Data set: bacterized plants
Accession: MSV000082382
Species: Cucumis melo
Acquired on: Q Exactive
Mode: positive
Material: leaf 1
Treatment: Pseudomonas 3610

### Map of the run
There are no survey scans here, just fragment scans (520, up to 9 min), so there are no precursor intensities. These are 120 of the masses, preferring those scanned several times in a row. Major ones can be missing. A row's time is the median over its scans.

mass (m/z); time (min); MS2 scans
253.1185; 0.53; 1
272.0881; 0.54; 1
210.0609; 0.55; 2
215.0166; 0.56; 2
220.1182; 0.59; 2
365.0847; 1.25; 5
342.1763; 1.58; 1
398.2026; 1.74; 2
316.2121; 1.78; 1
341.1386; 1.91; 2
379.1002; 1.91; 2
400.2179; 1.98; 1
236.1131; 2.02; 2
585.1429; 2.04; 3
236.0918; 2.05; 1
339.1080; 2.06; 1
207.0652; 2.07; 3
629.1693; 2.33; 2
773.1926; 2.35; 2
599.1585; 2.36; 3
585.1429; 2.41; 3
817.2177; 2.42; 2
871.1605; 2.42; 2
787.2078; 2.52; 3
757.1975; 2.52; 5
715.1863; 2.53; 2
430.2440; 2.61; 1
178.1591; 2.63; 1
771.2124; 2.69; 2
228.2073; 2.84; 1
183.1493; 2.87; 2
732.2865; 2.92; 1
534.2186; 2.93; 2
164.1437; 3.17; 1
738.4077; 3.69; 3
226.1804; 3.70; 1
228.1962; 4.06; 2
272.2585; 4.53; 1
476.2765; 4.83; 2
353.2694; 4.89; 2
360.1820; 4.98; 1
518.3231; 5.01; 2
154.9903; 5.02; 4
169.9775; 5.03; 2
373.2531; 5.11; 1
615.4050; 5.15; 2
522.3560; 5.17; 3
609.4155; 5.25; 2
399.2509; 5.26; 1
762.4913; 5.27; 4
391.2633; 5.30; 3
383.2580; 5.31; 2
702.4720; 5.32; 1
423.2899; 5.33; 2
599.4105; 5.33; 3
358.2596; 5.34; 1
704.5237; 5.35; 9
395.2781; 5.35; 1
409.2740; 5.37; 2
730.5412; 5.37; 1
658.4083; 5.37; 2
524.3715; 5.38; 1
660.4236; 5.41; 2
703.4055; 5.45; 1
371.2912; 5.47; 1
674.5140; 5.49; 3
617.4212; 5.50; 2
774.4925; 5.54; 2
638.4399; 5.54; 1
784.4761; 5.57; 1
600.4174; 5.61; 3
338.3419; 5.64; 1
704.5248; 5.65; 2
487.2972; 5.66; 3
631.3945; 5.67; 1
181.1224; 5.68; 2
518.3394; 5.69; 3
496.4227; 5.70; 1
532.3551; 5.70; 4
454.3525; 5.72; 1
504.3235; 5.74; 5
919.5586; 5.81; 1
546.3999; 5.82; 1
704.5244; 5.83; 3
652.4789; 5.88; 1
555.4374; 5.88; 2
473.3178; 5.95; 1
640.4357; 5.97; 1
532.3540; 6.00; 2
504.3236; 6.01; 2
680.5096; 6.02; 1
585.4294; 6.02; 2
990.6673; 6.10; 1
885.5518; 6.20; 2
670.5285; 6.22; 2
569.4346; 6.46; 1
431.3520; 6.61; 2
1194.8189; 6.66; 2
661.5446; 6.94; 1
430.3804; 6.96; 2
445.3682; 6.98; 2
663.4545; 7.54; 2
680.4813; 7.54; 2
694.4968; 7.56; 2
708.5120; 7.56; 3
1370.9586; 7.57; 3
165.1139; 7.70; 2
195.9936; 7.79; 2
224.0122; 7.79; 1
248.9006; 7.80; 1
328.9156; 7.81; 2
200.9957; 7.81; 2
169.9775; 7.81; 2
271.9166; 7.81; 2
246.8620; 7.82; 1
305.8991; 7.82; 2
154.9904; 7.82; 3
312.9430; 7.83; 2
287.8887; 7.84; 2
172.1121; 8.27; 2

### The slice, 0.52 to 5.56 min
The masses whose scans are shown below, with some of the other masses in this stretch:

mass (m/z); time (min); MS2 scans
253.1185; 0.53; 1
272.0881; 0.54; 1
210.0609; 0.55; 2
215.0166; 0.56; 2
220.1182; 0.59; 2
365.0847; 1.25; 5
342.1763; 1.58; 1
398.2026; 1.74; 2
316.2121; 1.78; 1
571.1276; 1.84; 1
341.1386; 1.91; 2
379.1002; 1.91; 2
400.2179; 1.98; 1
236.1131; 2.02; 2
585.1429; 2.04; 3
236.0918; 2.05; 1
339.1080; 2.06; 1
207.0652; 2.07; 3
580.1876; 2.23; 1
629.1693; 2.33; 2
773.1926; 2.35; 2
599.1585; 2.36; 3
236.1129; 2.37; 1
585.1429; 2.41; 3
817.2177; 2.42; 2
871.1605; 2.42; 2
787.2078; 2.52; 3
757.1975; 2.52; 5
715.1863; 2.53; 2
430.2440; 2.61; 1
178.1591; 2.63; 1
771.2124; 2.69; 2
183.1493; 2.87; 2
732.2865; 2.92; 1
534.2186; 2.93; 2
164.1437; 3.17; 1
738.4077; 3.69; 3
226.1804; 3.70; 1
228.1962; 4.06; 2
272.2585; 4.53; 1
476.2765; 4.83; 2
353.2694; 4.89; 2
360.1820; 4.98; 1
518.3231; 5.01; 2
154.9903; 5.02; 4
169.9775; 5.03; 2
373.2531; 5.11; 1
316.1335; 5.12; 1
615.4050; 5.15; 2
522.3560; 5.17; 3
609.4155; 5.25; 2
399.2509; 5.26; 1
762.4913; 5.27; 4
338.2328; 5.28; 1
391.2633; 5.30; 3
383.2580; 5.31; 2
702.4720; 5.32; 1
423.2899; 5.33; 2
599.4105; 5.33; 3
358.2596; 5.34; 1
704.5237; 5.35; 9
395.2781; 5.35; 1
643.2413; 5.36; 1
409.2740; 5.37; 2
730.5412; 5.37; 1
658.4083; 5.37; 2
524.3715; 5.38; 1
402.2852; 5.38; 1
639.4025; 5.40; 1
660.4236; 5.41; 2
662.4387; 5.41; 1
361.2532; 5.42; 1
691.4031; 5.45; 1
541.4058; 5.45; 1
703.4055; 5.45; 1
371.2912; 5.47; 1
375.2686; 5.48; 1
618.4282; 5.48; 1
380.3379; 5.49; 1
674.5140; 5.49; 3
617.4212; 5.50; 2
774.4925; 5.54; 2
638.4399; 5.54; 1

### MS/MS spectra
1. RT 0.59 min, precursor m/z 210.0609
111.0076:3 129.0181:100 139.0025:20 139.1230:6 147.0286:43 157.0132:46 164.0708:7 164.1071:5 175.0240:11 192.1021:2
Putatively Citric acid (C6H8O7, [M+NH4]+): O=C(O)CC(O)(CC(=O)O)C(=O)O.
Peaks:
111.0076 C5H3O3+
129.0181 C5H5O4+
147.0286 C5H7O5+ loss of CH5NO2
157.0132 C6H5O5+ loss of 2 H2O + NH3
175.0240 C6H7O6+ loss of H2O + NH3

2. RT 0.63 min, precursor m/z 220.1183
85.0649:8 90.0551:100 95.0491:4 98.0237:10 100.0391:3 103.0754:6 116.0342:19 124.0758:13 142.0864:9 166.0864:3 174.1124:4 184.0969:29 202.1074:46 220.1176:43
[M+H]+, C9H17NO5, CC(C)(CO)C(O)C(=O)NCCC(=O)O, pantothenic acid [level 2].
Peaks:
85.0649 C5H9O+ loss of C4H9NO4
90.0551 C3H8NO2+ loss of C6H10O3
95.0491 C6H7O+
98.0237 C4H4NO2+
100.0391 C4H6NO2+ loss of C5H12O3
103.0754 C5H11O2+ (*C(O)C(C)(C)CO)
116.0342 C4H6NO3+ (*C(=O)NCCC(=O)O)
124.0758 C7H10NO+
142.0864 C7H12NO2+ loss of C2H6O3
166.0864 C9H12NO2+ loss of 3 H2O
174.1124 C8H16NO3+ loss of CH2O2
184.0969 C9H14NO3+ loss of 2 H2O
202.1074 C9H16NO4+ loss of H2O
220.1176 C9H18NO5+ (precursor)

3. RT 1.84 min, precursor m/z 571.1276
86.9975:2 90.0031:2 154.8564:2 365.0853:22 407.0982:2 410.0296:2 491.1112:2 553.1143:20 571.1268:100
Formula C20H21F2N8O8P ([M+H]+), rings plus double bonds: 14. No structure assigned.
Peaks:
553.1143 C20H20F2N8O7P+ loss of H2O
571.1268 C20H22F2N8O8P+ (precursor)

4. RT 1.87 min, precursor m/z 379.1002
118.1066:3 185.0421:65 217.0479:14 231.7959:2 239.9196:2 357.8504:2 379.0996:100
Ion C16H20NaO9+, likely [M+Na]+ of C16H20O9; structure open.
Peaks:
185.0421 C6H10NaO5+ loss of C10H10O4
217.0479 C10H10NaO4+ loss of C6H10O5
379.0996 C16H20NaO9+ (precursor)
Candidates for C16H20O9 [M+Na]+, with the chance of each:
COc1cc(C=CC(=O)O)ccc1OC1OC(CO)C(O)C(O)C1O 0.08
Feruloyl Hexoside, COc1cc(C=CC(=O)OC2OC(CO)C(O)C(O)C2O)ccc1O 0.08
COc1ccc(C=CC(=O)O)cc1OC1OC(CO)C(O)C(O)C1O 0.03
other 0.81

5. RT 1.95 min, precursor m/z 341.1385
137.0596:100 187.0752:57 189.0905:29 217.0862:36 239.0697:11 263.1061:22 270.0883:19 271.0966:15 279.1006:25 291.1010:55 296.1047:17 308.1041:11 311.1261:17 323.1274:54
Ion formula C20H21O5+; adduct and structure open.
Peaks:
137.0596 C8H9O2+
187.0752 C12H11O2+ loss of C8H10O3
189.0905 C12H13O2+ loss of C8H8O3
217.0862 C13H13O3+ loss of C7H8O2
239.0697 C15H11O3+ loss of C5H10O2
263.1061 C18H15O2+ loss of C2H6O3
270.0883 C16H14O4+•
271.0966 C16H15O4+ loss of C4H6O
291.1010 C19H15O3+
296.1047 C18H16O4+•
308.1041 C19H16O4+•
323.1274 C20H19O4+ loss of H2O

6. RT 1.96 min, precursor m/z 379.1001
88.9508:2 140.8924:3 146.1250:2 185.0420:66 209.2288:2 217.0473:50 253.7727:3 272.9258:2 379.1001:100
Ion C16H20NaO9+, likely [M+Na]+ of C16H20O9; structure open.
Peaks:
185.0420 C6H10NaO5+ loss of C10H10O4
217.0473 C10H10NaO4+ loss of C6H10O5
379.1001 C16H20NaO9+ (precursor)

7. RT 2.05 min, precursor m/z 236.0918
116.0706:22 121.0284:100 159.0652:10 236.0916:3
Ion C12H14NO4+, likely [M+H]+ of C12H13NO4; structure open.
Peaks:
116.0706 C5H10NO2+ loss of C7H4O2
121.0284 C7H5O2+ loss of C5H9NO2
159.0652 C7H11O4+ loss of C5H3N
236.0916 C12H14NO4+ (precursor)

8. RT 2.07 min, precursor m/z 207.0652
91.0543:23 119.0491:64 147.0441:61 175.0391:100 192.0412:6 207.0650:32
Putatively Sinapic acid (C11H12O5, [M+H-H2O]+): COc1cc(C=CC(=O)O)cc(OC)c1O.
Peaks:
91.0543 C7H7+ benzyl/tropylium
119.0491 C8H7O+ loss of C3H4O3
147.0441 C9H7O2+ coumaroyl acylium
175.0391 C10H7O3+ loss of CH4O
207.0650 C11H11O4+ (precursor)

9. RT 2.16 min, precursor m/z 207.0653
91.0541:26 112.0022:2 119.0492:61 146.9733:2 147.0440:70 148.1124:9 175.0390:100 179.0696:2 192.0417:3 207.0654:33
Putatively Sinapic acid (C11H12O5, [M+H-H2O]+): COc1cc(C=CC(=O)O)cc(OC)c1O.
Peaks:
91.0541 C7H7+ benzyl/tropylium
119.0492 C8H7O+ loss of C3H4O3
147.0440 C9H7O2+ coumaroyl acylium
175.0390 C10H7O3+ loss of CH4O
179.0696 C10H11O3+ loss of CO
207.0654 C11H11O4+ (precursor)

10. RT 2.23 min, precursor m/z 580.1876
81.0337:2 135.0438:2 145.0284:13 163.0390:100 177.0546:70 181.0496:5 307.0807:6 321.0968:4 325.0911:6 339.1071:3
Ion C23H34NO16+, likely [M+NH4]+ of C23H30O16; structure open. This ion alone may not settle the call.
Peaks:
145.0284 C9H5O2+
163.0390 C9H7O3+
177.0546 C10H9O3+
181.0496 C9H9O4+
307.0807 C15H15O7+
321.0968 C16H17O7+
325.0911 C15H17O8+

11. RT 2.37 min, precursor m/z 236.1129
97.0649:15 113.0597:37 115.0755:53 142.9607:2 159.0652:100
Ion C9H18NO6+, likely [M+NH4]+ of C9H14O6; structure open.
Peaks:
97.0649 C6H9O+ loss of C3H9NO5
113.0597 C6H9O2+ loss of C3H9NO4
115.0755 C6H11O2+ loss of C3H7NO4
159.0652 C7H11O4+ loss of C2H7NO2
Candidates for C9H14O6 [M+NH4]+, with the chance of each:
triacetin, CC(=O)OCC(COC(C)=O)OC(C)=O 0.22
other 0.78

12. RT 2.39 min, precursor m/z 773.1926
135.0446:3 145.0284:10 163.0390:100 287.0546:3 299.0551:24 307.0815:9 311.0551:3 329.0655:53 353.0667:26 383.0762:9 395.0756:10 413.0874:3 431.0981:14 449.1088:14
Ion C36H37O19+, likely [M+H]+ of C36H36O19; structure open.
Peaks:
145.0284 C9H5O2+
163.0390 C9H7O3+
299.0551 C16H11O6+
307.0815 C15H15O7+
329.0655 C17H13O7+
353.0667 C19H13O7+
383.0762 C20H15O8+
395.0756 C21H15O8+
431.0981 C21H19O10+
449.1088 C21H21O11+
Candidates for C36H36O19 [M+H]+, with the chance of each:
O=C(C=Cc1ccc(O)c(O)c1)OCC1OC(OC2C(c3c(O)cc4oc(-c5ccc(O)c(O)c5)cc(=O)c4c3O)OC(CO)C(O)C2O)C(O)C(O)C1O (in silico) 0.14
O=C(C=Cc1ccc(O)c(O)c1)OCC1OC(Oc2cc3oc(-c4ccc(O)c(O)c4)cc(=O)c3c(O)c2C2OC(CO)C(O)C(O)C2O)C(O)C(O)C1O (in silico) 0.06
other 0.80

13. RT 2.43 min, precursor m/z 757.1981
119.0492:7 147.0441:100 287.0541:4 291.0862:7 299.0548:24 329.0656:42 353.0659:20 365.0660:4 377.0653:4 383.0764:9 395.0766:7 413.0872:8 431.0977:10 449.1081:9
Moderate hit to Isoorientin-2''-O-(6'''-(E)-P-coumaroyl)-glucoside, O=C(C=Cc1ccc(O)cc1)OCC1OC(OC2C(c3c(O)cc4oc(-c5ccc(O)c(O)c5)cc(=O)c4c3O)OC(CO)C(O)C2O)C(O)C(O)C1O; C36H36O18 as [M+H]+. The formula is firmer than the structure.
Peaks:
147.0441 C9H7O2+
287.0541 C15H11O6+
291.0862 C15H15O6+
299.0548 C16H11O6+
329.0656 C17H13O7+
353.0659 C19H13O7+
377.0653 C21H13O7+
383.0764 C20H15O8+
413.0872 C21H17O9+
449.1081 C21H21O11+

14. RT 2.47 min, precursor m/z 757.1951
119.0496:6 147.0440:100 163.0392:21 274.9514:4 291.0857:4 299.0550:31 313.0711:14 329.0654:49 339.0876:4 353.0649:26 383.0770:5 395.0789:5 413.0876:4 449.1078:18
[M+H]+ of C36H36O18: Isoorientin 2''-[p-coumaroyl-(->6)-glucoside], O=C(C=Cc1ccc(O)cc1)OCC1OC(OC2C(c3c(O)cc4oc(-c5ccc(O)c(O)c5)cc(=O)c4c3O)OC(CO)C(O)C2O)C(O)C(O)C1O, or an isomer much like it. Likely class: Flavonoids.
Peaks:
119.0496 C8H7O+
147.0440 C9H7O2+
163.0392 C9H7O3+
291.0857 C15H15O6+
299.0550 C16H11O6+
313.0711 C17H13O6+
329.0654 C17H13O7+
353.0649 C19H13O7+
383.0770 C20H15O8+
413.0876 C21H17O9+
449.1078 C21H21O11+
Candidates for C36H36O18 [M+H]+, with the chance of each:
Isoorientin 2''-[p-coumaroyl-(->6)-glucoside], O=C(C=Cc1ccc(O)cc1)OCC1OC(OC2C(c3c(O)cc4oc(-c5ccc(O)c(O)c5)cc(=O)c4c3O)OC(CO)C(O)C2O)C(O)C(O)C1O 0.10
O=C(C=Cc1ccc(O)cc1)OCC1OC(Oc2cc3oc(-c4ccc(O)c(O)c4)cc(=O)c3c(O)c2C2OC(CO)C(O)C(O)C2O)C(O)C(O)C1O (in silico) 0.07
other 0.83

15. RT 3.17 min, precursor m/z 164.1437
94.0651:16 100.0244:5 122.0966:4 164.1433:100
Ion C11H18N+, likely [M+H]+ of C11H17N; structure open.
Peaks:
94.0651 C6H8N+ loss of C5H10
122.0966 C8H12N+ loss of C3H6
164.1433 C11H18N+ (precursor)

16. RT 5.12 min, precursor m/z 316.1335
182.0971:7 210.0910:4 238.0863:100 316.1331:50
Ion formula C21H18NO2+; adduct and structure open.
Peaks:
182.0971 C13H12N+ loss of C8H6O2
238.0863 C15H12NO2+ loss of C6H6
316.1331 C21H18NO2+ (precursor)

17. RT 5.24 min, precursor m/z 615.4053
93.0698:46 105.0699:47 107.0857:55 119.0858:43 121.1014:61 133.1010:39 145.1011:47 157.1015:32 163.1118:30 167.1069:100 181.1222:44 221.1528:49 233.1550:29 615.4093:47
Best ion formula, uncertain: C40H55O5+.
Peaks:
93.0698 C7H9+
105.0699 C8H9+
107.0857 C8H11+
119.0858 C9H11+
121.1014 C9H13+
133.1010 C10H13+
145.1011 C11H13+
157.1015 C12H13+
163.1118 C11H15O+
167.1069 C10H15O2+
181.1222 C11H17O2+
221.1528 C14H21O2+
615.4093 C40H55O5+ (precursor)

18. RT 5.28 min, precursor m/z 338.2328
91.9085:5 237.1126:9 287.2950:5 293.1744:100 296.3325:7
Ion formula C19H32NO4+; adduct and structure open.
Peaks:
237.1126 C13H17O4+ loss of C6H15N
293.1744 C17H25O4+ loss of C2H7N

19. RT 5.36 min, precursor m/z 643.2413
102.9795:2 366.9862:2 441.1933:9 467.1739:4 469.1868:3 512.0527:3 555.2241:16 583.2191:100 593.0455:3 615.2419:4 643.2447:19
Ion C34H35N4O9+, likely [M+H]+ of C34H34N4O9; structure open.
Peaks:
555.2241 C31H31N4O6+ loss of C3H4O3
583.2191 C32H31N4O7+ loss of C2H4O2
643.2447 C34H35N4O9+ (precursor)

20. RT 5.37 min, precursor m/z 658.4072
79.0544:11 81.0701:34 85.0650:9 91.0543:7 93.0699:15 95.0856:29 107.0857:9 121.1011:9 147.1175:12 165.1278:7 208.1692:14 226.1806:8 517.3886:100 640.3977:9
Best ion formula, uncertain: C34H61NO9P+.
Peaks:
79.0544 C6H7+
81.0701 C6H9+
85.0650 C5H9O+
91.0543 C7H7+
93.0699 C7H9+
95.0856 C7H11+
107.0857 C8H11+
121.1011 C9H13+
147.1175 C11H15+
165.1278 C11H17O+
208.1692 C13H22NO+
226.1806 C13H24NO2+
517.3886 C32H53O5+ loss of C2H8NO4P
640.3977 C34H59NO8P+ loss of H2O

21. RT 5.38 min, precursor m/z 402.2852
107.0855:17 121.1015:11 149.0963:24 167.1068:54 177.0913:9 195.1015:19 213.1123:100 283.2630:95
Best ion formula, uncertain: C21H40NO6+.
Peaks:
107.0855 C8H11+
121.1015 C9H13+
149.0963 C10H13O+
167.1068 C10H15O2+
177.0913 C11H13O2+
195.1015 C11H15O3+
213.1123 C11H17O4+ loss of C10H23NO2
283.2630 C18H35O2+ loss of C3H5NO4

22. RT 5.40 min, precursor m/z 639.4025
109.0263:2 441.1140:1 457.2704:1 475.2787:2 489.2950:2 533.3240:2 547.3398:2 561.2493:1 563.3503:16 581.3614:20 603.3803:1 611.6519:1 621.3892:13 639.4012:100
Ion C40H56NaO5+, likely [M+Na]+ of C40H56O5; structure open. This ion alone may not settle the call.
Peaks:
109.0263 C4H6NaO2+
457.2704 C29H38NaO3+ loss of C11H18O2
533.3240 C32H46NaO5+ loss of C8H10
547.3398 C33H48NaO5+ loss of C7H8
639.4012 C40H56NaO5+ (precursor)

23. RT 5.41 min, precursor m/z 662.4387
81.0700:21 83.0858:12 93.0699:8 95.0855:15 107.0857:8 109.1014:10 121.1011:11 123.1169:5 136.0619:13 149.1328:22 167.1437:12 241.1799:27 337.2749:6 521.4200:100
Best ion formula, uncertain: C34H65NO9P+.
Peaks:
81.0700 C6H9+
83.0858 C6H11+
93.0699 C7H9+
95.0855 C7H11+
107.0857 C8H11+
109.1014 C8H13+
121.1011 C9H13+
123.1169 C9H15+
149.1328 C11H17+
167.1437 C11H19O+
241.1799 C14H25O3+
521.4200 C32H57O5+ loss of C2H8NO4P

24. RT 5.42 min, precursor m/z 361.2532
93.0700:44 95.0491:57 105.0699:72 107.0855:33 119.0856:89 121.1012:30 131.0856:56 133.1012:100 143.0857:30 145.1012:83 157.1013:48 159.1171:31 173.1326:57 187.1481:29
Ranked ion formulas (unconfirmed): C26H33O+ 0.87. Under C26H33O+: fragments: 187.1481 C14H19+, 173.1326 C13H17+, 159.1171 C12H15+, 157.1013 C12H13+, 145.1012 C11H13+, 143.0857 C11H11+, 133.1012 C10H13+, 131.0856 C10H11+, 121.1012 C9H13+, 119.0856 C9H11+, 107.0855 C8H11+, 105.0699 C8H9+, 95.0491 C6H7O+, 93.0700 C7H9+. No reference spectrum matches.

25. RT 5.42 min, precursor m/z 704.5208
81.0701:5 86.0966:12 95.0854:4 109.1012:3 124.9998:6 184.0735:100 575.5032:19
phosphatidylcholine; PC 30:1; C38H74NO8P; [M+H]+.
Peaks:
81.0701 C6H9+
86.0966 C5H12N+
95.0854 C7H11+
124.9998 C2H6O4P+
184.0735 C5H15NO4P+
575.5032 C37H67O4+

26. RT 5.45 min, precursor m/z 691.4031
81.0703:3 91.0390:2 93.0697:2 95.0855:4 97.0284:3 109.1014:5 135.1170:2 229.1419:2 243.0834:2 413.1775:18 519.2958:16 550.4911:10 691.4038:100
Best ion formula, uncertain: C36H60NaO11+.
Peaks:
81.0703 C6H9+
91.0390 C3H7O3+
93.0697 C7H9+
95.0855 C7H11+
97.0284 C5H5O2+
109.1014 C8H13+
135.1170 C10H15+
229.1419 C10H22NaO4+
243.0834 C9H16NaO6+
413.1775 C18H30NaO9+
519.2958 C29H43O8+
691.4038 C36H60NaO11+ (precursor)

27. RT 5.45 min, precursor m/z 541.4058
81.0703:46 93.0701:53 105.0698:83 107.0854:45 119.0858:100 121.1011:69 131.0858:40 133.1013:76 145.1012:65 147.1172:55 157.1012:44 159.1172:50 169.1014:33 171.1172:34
Best ion formula, uncertain: C38H53O2+.
Peaks:
81.0703 C6H9+
93.0701 C7H9+
105.0698 C8H9+
107.0854 C8H11+
119.0858 C9H11+
121.1011 C9H13+
131.0858 C10H11+
133.1013 C10H13+
145.1012 C11H13+
147.1172 C11H15+
157.1012 C12H13+
159.1172 C12H15+
169.1014 C13H13+
171.1172 C13H15+
Candidates for C38H52O2 [M+H]+, with the chance of each:
CC(C=CC=C(C)C=CC1=C(C)CC(O)CC1(C)C)=CC=CC=C(C)C=CC=C(C)C=CC1CCC(O)C=C1C 0.24
CC(C=CC=C(C)C=CC1=C(C)CC(O)CC1C)=CC=CC=C(C)C=CC=C(C)C=CC1=C(C)CC(O)CC1C 0.11
CC(C=CC=C(C)C=CC1=CCC(O)CC1(C)C)=CC=CC=C(C)C=CC=C(C)C=CC1C=CC(O)CC1(C)C 0.05
CC(C=CC=C(C)C=CC1=C(C)CC(O)C1(C)C)=CC=CC=C(C)C=CC=C(C)C=CC1=C(C)CC(O)C1(C)C 0.03
other 0.57

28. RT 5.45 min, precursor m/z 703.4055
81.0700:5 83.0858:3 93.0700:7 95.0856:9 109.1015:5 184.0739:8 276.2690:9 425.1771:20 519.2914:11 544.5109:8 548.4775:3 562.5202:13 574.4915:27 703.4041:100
Small ions: 109.1015 C8H13+, 95.0856 C7H11+, 93.0700 C7H9+, 83.0858 C6H11+, 81.0700 C6H9+. Formula: undetermined. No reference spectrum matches.

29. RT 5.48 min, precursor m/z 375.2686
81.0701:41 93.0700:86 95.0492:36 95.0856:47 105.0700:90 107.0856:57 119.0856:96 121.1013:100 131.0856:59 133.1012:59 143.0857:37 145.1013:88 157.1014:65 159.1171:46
Best ion formula, uncertain: C27H35O+.
Peaks:
81.0701 C6H9+
93.0700 C7H9+
95.0492 C6H7O+
95.0856 C7H11+
105.0700 C8H9+
107.0856 C8H11+
119.0856 C9H11+
121.1013 C9H13+
131.0856 C10H11+
133.1012 C10H13+
143.0857 C11H11+
145.1013 C11H13+
157.1014 C12H13+
159.1171 C12H15+

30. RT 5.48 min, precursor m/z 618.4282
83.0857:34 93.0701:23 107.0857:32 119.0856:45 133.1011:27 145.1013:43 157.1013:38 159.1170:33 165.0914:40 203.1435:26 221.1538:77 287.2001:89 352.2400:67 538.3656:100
Small ions: 165.0914 C10H13O2+, 159.1170 C12H15+, 157.1013 C12H13+, 145.1013 C11H13+, 133.1011 C10H13+, 119.0856 C9H11+, 107.0857 C8H11+, 93.0701 C7H9+, 83.0857 C6H11+. Ranked ion formulas (unconfirmed): C36H61NO5P+ 0.27. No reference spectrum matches.

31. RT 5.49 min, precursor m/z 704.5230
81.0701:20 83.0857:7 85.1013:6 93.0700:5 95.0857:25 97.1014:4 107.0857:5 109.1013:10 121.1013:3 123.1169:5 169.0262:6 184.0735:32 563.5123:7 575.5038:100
Ion formula C38H75NO8P+; adduct and structure open.
Peaks:
81.0701 C6H9+
83.0857 C6H11+
85.1013 C6H13+
93.0700 C7H9+
95.0857 C7H11+
97.1014 C7H13+
107.0857 C8H11+
109.1013 C8H13+
123.1169 C9H15+
169.0262 C4H10O5P+
184.0735 C5H15NO4P+
575.5038 C37H67O4+

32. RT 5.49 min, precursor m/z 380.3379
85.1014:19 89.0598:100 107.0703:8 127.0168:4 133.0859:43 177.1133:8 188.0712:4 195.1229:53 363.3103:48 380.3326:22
[M+NH4]+ of C20H42O5; probably 3,6,9,12-Tetraoxatetracosan-1-ol, CCCCCCCCCCCCOCCOCCOCCOCCO or a near isomer.
Peaks:
85.1014 C6H13+
107.0703 C4H11O3+
195.1229 C8H19O5+ loss of C12H27N
363.3103 C20H43O5+ loss of NH3

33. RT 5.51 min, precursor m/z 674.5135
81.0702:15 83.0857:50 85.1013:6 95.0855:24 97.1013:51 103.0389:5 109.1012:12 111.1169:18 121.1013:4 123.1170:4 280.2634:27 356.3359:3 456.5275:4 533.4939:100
Ion C37H73NO7P+, likely [M+H]+ of C37H72NO7P; structure open.
Peaks:
81.0702 C6H9+
83.0857 C6H11+
85.1013 C6H13+
95.0855 C7H11+
97.1013 C7H13+
103.0389 C4H7O3+
109.1012 C8H13+
111.1169 C8H15+
123.1170 C9H15+
280.2634 C18H34NO+
533.4939 C35H65O3+ loss of C2H8NO4P

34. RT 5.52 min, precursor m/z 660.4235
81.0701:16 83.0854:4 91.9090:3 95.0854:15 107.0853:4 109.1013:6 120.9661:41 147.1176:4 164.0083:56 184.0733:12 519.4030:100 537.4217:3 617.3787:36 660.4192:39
Ion formula C32H64NNaO9P+; adduct and structure open.
Peaks:
81.0701 C6H9+
95.0854 C7H11+
109.1013 C8H13+
164.0083 C2H8NNaO4P+
519.4030 C30H56NaO5+ loss of C2H8NO4P
617.3787 C30H59NaO9P+ loss of C2H5N
660.4192 C32H64NNaO9P+ (precursor)

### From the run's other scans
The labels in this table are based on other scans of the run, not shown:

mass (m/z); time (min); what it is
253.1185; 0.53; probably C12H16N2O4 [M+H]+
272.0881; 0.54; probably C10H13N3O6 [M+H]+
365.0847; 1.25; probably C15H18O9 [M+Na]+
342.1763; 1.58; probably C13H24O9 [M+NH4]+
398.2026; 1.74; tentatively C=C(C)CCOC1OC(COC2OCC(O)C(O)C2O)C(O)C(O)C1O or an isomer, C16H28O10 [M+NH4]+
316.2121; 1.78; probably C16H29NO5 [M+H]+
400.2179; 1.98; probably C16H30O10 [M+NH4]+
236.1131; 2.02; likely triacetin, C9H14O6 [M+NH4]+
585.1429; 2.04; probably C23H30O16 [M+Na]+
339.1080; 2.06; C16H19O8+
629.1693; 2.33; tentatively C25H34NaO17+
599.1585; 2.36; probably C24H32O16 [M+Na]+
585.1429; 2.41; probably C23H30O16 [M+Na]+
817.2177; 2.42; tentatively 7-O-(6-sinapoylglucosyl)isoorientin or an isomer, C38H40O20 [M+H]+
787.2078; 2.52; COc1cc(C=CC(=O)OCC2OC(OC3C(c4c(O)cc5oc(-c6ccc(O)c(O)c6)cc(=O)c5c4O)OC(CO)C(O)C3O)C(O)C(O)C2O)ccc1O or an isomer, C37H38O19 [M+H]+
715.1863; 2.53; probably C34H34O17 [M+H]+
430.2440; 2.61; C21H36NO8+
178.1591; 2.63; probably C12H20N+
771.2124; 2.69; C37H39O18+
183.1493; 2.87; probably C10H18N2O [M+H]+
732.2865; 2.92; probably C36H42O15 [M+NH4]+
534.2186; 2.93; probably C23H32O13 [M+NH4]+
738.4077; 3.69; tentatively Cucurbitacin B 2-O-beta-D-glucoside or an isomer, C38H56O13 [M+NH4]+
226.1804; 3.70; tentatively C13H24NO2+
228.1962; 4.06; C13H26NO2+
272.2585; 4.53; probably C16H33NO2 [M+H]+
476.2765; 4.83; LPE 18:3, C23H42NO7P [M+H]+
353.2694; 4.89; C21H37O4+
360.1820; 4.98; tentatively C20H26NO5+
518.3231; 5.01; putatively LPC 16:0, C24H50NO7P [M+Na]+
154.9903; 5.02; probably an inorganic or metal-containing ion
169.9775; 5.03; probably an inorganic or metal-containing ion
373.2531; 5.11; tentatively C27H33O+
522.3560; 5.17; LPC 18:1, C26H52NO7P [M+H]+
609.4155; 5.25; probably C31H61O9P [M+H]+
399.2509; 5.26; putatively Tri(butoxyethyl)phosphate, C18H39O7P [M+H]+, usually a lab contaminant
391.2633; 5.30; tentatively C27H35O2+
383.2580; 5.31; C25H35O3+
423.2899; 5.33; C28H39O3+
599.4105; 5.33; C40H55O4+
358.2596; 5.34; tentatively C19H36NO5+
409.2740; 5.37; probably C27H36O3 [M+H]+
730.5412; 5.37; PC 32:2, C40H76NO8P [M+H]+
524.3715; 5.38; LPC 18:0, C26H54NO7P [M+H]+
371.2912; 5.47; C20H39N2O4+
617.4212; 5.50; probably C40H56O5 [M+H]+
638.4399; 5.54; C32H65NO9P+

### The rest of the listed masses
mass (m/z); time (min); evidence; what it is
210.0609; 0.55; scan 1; putatively Citric acid, C6H8O7 [M+NH4]+
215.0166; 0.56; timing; probably [M+Na]+ of the molecule that gives 210.0609 (putatively Citric acid)
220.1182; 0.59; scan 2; putatively pantothenic acid, C9H17NO5 [M+H]+
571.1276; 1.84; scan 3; probably C20H21F2N8O8P [M+H]+
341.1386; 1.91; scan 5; C20H21O5+
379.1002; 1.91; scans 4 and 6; probably C16H20O9 [M+Na]+
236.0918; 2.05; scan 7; probably C12H13NO4 [M+H]+
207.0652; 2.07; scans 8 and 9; putatively Sinapic acid, C11H12O5 [M+H-H2O]+
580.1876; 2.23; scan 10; probably C23H30O16 [M+NH4]+
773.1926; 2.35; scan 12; probably C36H36O19 [M+H]+
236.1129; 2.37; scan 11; probably C9H14O6 [M+NH4]+
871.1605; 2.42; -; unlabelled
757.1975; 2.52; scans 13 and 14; Isoorientin 2''-[p-coumaroyl-(->6)-glucoside] or an isomer, C36H36O18 [M+H]+
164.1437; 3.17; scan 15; probably C11H17N [M+H]+
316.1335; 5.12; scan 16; C21H18NO2+
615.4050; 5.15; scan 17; tentatively C40H55O5+
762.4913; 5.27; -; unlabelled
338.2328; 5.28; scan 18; C19H32NO4+
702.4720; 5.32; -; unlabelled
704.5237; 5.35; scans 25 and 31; PC 30:1, C38H74NO8P [M+H]+
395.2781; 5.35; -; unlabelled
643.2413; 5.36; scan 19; probably C34H34N4O9 [M+H]+
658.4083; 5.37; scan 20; tentatively C34H61NO9P+
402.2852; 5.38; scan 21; tentatively C21H40NO6+
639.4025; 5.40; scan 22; probably C40H56O5 [M+Na]+
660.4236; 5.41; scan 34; C32H64NNaO9P+
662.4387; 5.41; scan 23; tentatively C34H65NO9P+
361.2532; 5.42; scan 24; unlabelled
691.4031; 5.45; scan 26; tentatively C36H60NaO11+
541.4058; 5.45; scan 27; tentatively C38H53O2+
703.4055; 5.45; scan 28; unlabelled
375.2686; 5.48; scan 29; tentatively C27H35O+
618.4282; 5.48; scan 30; unlabelled
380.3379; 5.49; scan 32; likely 3,6,9,12-Tetraoxatetracosan-1-ol or an isomer, C20H42O5 [M+NH4]+, usually a lab contaminant
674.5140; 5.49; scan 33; probably C37H72NO7P [M+H]+
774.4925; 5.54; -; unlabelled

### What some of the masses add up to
- At 0.55 min, 2 masses probably come from one molecule, putatively Citric acid (C6H8O7): 210.0609 [M+NH4]+ and 215.0166 [M+Na]+.